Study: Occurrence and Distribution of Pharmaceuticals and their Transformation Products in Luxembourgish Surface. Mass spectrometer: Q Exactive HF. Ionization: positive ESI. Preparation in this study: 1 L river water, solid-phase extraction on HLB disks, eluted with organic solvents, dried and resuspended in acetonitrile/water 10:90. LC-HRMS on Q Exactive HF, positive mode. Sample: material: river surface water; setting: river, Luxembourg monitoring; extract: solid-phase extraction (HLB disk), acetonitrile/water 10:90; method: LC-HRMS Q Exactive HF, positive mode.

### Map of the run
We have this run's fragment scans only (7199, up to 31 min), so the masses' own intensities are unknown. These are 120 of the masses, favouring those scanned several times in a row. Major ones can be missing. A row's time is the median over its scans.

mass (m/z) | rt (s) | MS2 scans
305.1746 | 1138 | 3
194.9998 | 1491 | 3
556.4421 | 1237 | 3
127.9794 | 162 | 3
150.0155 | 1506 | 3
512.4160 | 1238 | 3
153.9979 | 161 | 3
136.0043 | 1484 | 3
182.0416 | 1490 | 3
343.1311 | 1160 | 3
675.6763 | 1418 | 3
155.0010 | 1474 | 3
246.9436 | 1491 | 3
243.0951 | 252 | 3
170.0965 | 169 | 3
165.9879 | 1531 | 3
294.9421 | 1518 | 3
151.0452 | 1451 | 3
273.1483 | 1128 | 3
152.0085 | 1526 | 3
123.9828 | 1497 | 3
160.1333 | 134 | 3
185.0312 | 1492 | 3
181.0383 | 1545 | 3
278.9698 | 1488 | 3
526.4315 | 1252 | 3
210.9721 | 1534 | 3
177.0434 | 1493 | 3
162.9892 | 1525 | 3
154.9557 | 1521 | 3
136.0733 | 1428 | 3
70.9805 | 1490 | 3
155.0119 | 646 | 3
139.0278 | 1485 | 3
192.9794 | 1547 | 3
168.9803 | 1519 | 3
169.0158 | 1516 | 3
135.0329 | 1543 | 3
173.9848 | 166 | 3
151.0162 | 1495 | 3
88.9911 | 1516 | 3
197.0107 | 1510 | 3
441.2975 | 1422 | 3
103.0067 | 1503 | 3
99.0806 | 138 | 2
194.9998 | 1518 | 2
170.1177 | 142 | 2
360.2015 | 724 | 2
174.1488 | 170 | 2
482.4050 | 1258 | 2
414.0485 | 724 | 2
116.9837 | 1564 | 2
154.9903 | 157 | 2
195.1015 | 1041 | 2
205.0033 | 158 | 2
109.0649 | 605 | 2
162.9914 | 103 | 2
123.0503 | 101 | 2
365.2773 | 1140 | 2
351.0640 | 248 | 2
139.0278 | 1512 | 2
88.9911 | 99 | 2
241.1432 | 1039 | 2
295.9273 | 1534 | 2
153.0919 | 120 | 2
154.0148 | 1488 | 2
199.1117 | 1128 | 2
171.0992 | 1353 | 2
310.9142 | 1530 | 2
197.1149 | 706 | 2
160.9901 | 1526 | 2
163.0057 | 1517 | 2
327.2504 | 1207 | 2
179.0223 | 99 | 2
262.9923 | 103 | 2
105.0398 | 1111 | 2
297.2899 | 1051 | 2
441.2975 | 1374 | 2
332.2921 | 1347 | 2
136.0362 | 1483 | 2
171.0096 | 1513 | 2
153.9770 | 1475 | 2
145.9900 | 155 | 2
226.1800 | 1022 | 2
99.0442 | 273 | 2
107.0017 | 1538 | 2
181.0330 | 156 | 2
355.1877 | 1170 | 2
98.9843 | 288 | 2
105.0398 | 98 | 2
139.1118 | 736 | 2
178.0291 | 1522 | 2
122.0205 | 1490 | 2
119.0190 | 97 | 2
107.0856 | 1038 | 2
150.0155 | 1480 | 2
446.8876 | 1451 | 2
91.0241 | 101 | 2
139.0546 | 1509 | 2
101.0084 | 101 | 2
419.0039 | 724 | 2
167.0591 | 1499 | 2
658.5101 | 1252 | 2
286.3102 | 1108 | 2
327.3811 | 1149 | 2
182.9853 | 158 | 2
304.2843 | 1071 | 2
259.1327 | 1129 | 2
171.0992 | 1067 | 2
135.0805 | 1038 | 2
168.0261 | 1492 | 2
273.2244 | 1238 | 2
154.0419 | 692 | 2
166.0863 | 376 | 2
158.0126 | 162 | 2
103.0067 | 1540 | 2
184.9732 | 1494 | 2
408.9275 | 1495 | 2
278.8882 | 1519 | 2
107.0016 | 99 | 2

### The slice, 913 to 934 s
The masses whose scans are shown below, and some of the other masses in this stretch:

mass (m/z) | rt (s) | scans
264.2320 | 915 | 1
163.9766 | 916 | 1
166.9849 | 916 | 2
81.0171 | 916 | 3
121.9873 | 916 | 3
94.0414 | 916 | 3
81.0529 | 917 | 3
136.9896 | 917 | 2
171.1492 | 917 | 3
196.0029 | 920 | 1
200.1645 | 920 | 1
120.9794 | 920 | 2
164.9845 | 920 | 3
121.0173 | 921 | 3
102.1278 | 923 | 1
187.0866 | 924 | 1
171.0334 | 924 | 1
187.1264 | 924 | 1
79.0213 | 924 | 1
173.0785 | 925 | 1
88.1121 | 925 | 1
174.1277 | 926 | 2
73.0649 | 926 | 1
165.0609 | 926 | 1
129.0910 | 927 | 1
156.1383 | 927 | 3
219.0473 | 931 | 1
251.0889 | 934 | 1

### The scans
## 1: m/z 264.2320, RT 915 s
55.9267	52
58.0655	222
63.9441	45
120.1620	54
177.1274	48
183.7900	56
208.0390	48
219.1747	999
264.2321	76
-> Tentatively CN(C)Cc1cc(C(C)(C)C)c(O)c(C(C)(C)C)c1 (C17H29NO, [M+H]+). Confidence 0.57.
Candidates for C17H29NO [M+H]+, with the chance of each: 0.57 CN(C)Cc1cc(C(C)(C)C)c(O)c(C(C)(C)C)c1; 0.05 2,6-ditert-butyl-4-(ethylaminomethyl)phenol, CCNCc1cc(C(C)(C)C)c(O)c(C(C)(C)C)c1; 0.38 not listed
Annotated peaks: 58.0655 = C3H8N+; 177.1274 = C12H17O+; 219.1747 = C15H23O+; 264.2321 = C17H30NO+ precursor

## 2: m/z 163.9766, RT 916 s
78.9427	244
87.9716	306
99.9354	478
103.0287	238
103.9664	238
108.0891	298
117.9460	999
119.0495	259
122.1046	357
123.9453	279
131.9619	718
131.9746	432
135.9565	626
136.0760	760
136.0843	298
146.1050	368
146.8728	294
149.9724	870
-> Likely inorganic or metal-containing ion. Confidence 0.80.

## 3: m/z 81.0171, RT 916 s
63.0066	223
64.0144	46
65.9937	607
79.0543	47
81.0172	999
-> Neutral losses: H2O to 63.0066.

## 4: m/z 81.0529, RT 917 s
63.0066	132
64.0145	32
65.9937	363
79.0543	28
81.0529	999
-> Ion formula probably C5H6N+. The selected precursor is its M+1 isotope peak.

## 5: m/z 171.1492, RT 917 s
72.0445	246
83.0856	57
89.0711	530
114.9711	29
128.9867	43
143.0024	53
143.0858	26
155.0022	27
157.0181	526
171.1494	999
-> Tentatively 3-Cyclohexyl-1,1-dimethylurea, CN(C)C(=O)NC1CCCCC1 (C9H18N2O, [M+H]+). Confidence 0.53.
Candidates for C9H18N2O [M+H]+, with the chance of each: 0.53 3-Cyclohexyl-1,1-dimethylurea, CN(C)C(=O)NC1CCCCC1; 0.47 not listed
Annotated peaks: 72.0445 = C3H6NO+; 83.0856 = C6H11+; 89.0711 = C3H9N2O+; 171.1494 = C9H19N2O+ precursor

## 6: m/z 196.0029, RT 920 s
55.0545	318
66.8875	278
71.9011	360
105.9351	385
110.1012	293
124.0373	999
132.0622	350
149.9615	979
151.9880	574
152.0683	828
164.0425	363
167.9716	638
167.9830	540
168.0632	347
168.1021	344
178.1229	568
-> Reads as iron adduct ion (FeC4H12O5+). Confidence 0.57.

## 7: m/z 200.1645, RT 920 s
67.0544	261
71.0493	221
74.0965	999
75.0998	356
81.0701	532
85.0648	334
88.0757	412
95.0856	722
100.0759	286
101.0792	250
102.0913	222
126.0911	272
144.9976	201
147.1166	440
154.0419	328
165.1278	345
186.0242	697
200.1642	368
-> C11H22NO2+; most likely C11H21NO2 as [M+H]+. No structure assigned. Confidence 0.75.
Annotated peaks: 67.0544 = C5H7+; 71.0493 = C4H7O+; 74.0965 = C4H12N+; 81.0701 = C6H9+; 85.0648 = C5H9O+; 88.0757 = C4H10NO+; 95.0856 = C7H11+; 100.0759 = C5H10NO+; 102.0913 = C5H12NO+; 126.0911 = C7H12NO+; 147.1166 = C11H15+; 165.1278 = C11H17O+; 200.1642 = C11H22NO2+ precursor

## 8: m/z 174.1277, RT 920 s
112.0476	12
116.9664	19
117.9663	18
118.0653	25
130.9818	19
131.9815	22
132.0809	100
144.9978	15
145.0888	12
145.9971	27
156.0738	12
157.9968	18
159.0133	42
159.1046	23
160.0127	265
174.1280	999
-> Composition C12H16N+; not identified further. This scan alone may not settle the call.

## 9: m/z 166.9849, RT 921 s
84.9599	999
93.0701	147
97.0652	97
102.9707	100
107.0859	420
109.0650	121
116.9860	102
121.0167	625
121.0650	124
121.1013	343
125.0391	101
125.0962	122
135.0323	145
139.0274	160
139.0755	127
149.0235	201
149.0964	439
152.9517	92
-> No confident match or formula.

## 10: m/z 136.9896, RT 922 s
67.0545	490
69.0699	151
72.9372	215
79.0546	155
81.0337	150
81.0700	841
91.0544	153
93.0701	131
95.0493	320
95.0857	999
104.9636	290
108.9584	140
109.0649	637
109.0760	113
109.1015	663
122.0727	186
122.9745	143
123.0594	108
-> Reads as iron adduct ion (FeC2H9O3+). This scan alone may not settle the call. Confidence 0.95.

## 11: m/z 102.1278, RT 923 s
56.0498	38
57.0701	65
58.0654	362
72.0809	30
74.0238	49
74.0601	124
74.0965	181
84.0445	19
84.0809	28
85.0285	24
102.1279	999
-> Tentatively Triethylamine, CCN(CC)CC (C6H15N, [M+H]+). Confidence 0.55.
Candidates for C6H15N [M+H]+, with the chance of each: 0.55 Triethylamine, CCN(CC)CC; 0.45 not listed
Annotated peaks: 57.0701 = C4H9+; 58.0654 = C3H8N+; 72.0809 = C4H10N+; 74.0965 = C4H12N+; 102.1279 = C6H16N+ precursor

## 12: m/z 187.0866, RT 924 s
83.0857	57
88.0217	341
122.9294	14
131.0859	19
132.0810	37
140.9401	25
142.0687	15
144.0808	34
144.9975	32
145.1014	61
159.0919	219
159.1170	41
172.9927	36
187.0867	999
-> C11H11N2O+; most likely C11H10N2O as [M+H]+. No structure assigned.

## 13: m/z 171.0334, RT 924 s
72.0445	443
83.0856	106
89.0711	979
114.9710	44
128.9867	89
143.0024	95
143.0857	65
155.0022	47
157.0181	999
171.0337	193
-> Reads as calcium adduct ion (CaC7H10NNa+). Confidence 0.72.

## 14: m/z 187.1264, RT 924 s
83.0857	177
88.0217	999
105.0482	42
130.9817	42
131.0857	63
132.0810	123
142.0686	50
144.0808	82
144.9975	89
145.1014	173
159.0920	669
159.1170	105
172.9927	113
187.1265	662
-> Ion formula probably C9H19N2S+. The call may need more than this one scan.

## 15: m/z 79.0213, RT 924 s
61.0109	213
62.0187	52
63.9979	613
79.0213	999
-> [M+H]+ of C2H6OS: Dimethyl sulfoxide, C[S+](C)[O-]. Confidence 0.90.
Candidates for C2H6OS [M+H]+, with the chance of each: 0.90 Dimethyl sulfoxide, C[S+](C)[O-]; 0.10 not listed
Annotated peaks: 61.0109 = C2H5S+; 79.0213 = C2H7OS+ precursor

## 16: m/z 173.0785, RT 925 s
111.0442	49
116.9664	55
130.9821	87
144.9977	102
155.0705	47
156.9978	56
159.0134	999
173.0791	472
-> Ion formula probably C6H14NaO4+. Another ion of the same compound would help confirm this. Some main peaks are unassigned, so the spectrum may be mixed.

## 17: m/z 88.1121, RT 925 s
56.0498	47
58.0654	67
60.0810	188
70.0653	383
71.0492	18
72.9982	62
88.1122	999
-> C5H14N+; most likely C5H13N as [M+H]+. No structure assigned.

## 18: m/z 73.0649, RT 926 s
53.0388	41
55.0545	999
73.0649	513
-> C4H9O+; most likely C4H8O as [M+H]+. No structure assigned. Confidence 0.95. Class: Organooxygen compounds.
Candidates for C4H8O [M+H]+, with the chance of each: 0.29 Butanone, CCC(C)=O; 0.11 2-methylpropanal, CC(C)C=O; 0.60 not listed
Annotated peaks: 55.0545 = C4H7+; 73.0649 = C4H9O+ precursor

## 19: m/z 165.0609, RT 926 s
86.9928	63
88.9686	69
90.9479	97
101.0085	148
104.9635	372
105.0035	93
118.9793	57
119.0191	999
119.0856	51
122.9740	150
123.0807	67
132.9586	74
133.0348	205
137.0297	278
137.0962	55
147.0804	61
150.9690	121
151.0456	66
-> Reads as magnesium adduct ion (MgC4H13O5+). Confidence 0.79.

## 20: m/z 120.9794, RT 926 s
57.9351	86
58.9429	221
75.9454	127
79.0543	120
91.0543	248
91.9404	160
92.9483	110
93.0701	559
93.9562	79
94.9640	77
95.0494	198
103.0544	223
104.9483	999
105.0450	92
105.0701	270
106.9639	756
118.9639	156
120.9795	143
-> Reads as nickel adduct ion (NiC2H7O2+). Confidence 0.88.

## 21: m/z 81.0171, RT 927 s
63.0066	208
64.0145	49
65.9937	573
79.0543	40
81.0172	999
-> Neutral losses: H2O to 63.0066.

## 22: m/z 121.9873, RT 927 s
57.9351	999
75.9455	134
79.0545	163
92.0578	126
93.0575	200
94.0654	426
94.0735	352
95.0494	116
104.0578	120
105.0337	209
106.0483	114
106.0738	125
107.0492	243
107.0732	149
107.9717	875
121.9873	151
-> Neutral losses: C2H6O to 75.9455.

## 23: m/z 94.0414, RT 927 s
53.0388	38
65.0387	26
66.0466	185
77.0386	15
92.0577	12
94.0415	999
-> Neutral losses: CO to 66.0466. By mass alone: 77.0386 C6H5+, 65.0387 C5H5+, 53.0388 C4H5+.

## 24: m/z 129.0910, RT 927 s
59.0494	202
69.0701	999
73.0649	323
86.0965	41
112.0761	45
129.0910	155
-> C7H13O2+; most likely C7H12O2 as [M+H]+. No structure assigned. Confidence 0.93.
Annotated peaks: 59.0494 = C3H7O+; 69.0701 = C5H9+; 73.0649 = C4H9O+; 129.0910 = C7H13O2+ precursor

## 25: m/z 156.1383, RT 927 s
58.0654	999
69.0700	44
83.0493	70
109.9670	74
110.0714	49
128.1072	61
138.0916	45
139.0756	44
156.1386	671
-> C9H18NO+; most likely C9H17NO as [M+H]+. No structure assigned. Confidence 0.75.
Candidates for C9H17NO [M+H]+, with the chance of each: 0.34 Triacetonamine, CC1(C)CC(=O)CC(C)(C)N1; 0.66 not listed
Annotated peaks: 58.0654 = C3H8N+; 69.0700 = C5H9+; 83.0493 = C5H7O+; 128.1072 = C7H14NO+; 156.1386 = C9H18NO+ precursor

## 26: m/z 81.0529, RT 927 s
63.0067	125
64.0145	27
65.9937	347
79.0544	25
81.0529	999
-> Ion formula probably C5H6N+. The selected precursor is its M+1 isotope peak.

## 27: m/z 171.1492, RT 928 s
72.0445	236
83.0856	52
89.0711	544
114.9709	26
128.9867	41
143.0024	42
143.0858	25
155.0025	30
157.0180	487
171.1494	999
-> Tentatively 3-Cyclohexyl-1,1-dimethylurea, CN(C)C(=O)NC1CCCCC1 (C9H18N2O, [M+H]+). Confidence 0.53.
Candidates for C9H18N2O [M+H]+, with the chance of each: 0.53 3-Cyclohexyl-1,1-dimethylurea, CN(C)C(=O)NC1CCCCC1; 0.47 not listed
Annotated peaks: 72.0445 = C3H6NO+; 83.0856 = C6H11+; 89.0711 = C3H9N2O+; 171.1494 = C9H19N2O+ precursor

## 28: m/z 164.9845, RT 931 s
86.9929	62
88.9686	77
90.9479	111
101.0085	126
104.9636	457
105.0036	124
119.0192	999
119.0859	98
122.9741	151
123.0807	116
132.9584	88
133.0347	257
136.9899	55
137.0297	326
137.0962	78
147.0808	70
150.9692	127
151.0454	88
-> Reads as iron adduct ion (FeC3H9O4+). This scan alone may not settle the call. Confidence 0.95.

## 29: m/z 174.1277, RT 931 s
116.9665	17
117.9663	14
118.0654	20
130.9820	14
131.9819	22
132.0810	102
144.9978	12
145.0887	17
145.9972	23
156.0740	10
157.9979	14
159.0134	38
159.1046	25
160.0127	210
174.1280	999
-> Composition C12H16N+; not identified further. This scan alone may not settle the call.

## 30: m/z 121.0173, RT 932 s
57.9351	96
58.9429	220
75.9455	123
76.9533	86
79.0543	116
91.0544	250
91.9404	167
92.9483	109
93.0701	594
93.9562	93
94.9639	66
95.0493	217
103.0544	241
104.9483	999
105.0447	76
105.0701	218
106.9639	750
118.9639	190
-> Unassigned.

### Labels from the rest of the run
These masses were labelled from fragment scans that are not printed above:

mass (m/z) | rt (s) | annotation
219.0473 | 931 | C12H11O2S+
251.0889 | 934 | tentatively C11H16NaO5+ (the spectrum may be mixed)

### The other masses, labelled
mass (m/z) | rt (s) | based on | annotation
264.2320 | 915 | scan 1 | tentatively CN(C)Cc1cc(C(C)(C)C)c(O)c(C(C)(C)C)c1, C17H29NO [M+H]+, usually a lab contaminant
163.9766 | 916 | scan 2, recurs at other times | probably an inorganic or metal-containing ion (perhaps background, or a peak's tail)
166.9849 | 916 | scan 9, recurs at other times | unknown (perhaps background, or a peak's tail)
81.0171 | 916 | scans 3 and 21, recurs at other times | unknown (perhaps background, or a peak's tail)
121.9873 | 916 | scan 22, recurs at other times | unknown (perhaps background, or a peak's tail)
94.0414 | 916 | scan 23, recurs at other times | unknown (perhaps background, or a peak's tail)
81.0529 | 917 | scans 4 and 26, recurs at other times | perhaps an isotope peak of C5H6N+ (perhaps background, or a peak's tail)
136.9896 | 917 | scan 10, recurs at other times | probably an iron adduct ion (perhaps background, or a peak's tail)
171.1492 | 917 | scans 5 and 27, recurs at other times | tentatively 3-Cyclohexyl-1,1-dimethylurea, C9H18N2O [M+H]+ (perhaps background, or a peak's tail)
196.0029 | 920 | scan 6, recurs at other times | probably an iron adduct ion (perhaps background, or a peak's tail)
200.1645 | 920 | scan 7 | probably C11H21NO2 [M+H]+
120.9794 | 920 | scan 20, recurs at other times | probably a nickel adduct ion (perhaps background, or a peak's tail)
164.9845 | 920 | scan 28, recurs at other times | probably an iron adduct ion (perhaps background, or a peak's tail)
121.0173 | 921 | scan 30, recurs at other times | unknown (perhaps background, or a peak's tail)
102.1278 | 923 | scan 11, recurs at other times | tentatively Triethylamine, C6H15N [M+H]+, usually a lab contaminant (perhaps background, or a peak's tail)
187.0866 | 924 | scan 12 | probably C11H10N2O [M+H]+
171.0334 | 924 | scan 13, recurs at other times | probably a calcium adduct ion (perhaps background, or a peak's tail)
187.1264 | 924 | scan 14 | tentatively C9H19N2S+
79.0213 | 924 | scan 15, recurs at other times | Dimethyl sulfoxide, C2H6OS [M+H]+, usually a lab contaminant (perhaps background, or a peak's tail)
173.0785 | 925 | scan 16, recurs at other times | tentatively C6H14NaO4+ (the spectrum may be mixed) (perhaps background, or a peak's tail)
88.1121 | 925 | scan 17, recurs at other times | probably C5H13N [M+H]+ (perhaps background, or a peak's tail)
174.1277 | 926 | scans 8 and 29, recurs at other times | probably C12H16N+ (perhaps background, or a peak's tail)
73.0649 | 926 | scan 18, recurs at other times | probably C4H8O [M+H]+ (perhaps background, or a peak's tail)
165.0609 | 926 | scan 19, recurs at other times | probably a magnesium adduct ion (perhaps background, or a peak's tail)
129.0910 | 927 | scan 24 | probably C7H12O2 [M+H]+
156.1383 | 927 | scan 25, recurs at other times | probably C9H17NO [M+H]+ (perhaps background, or a peak's tail)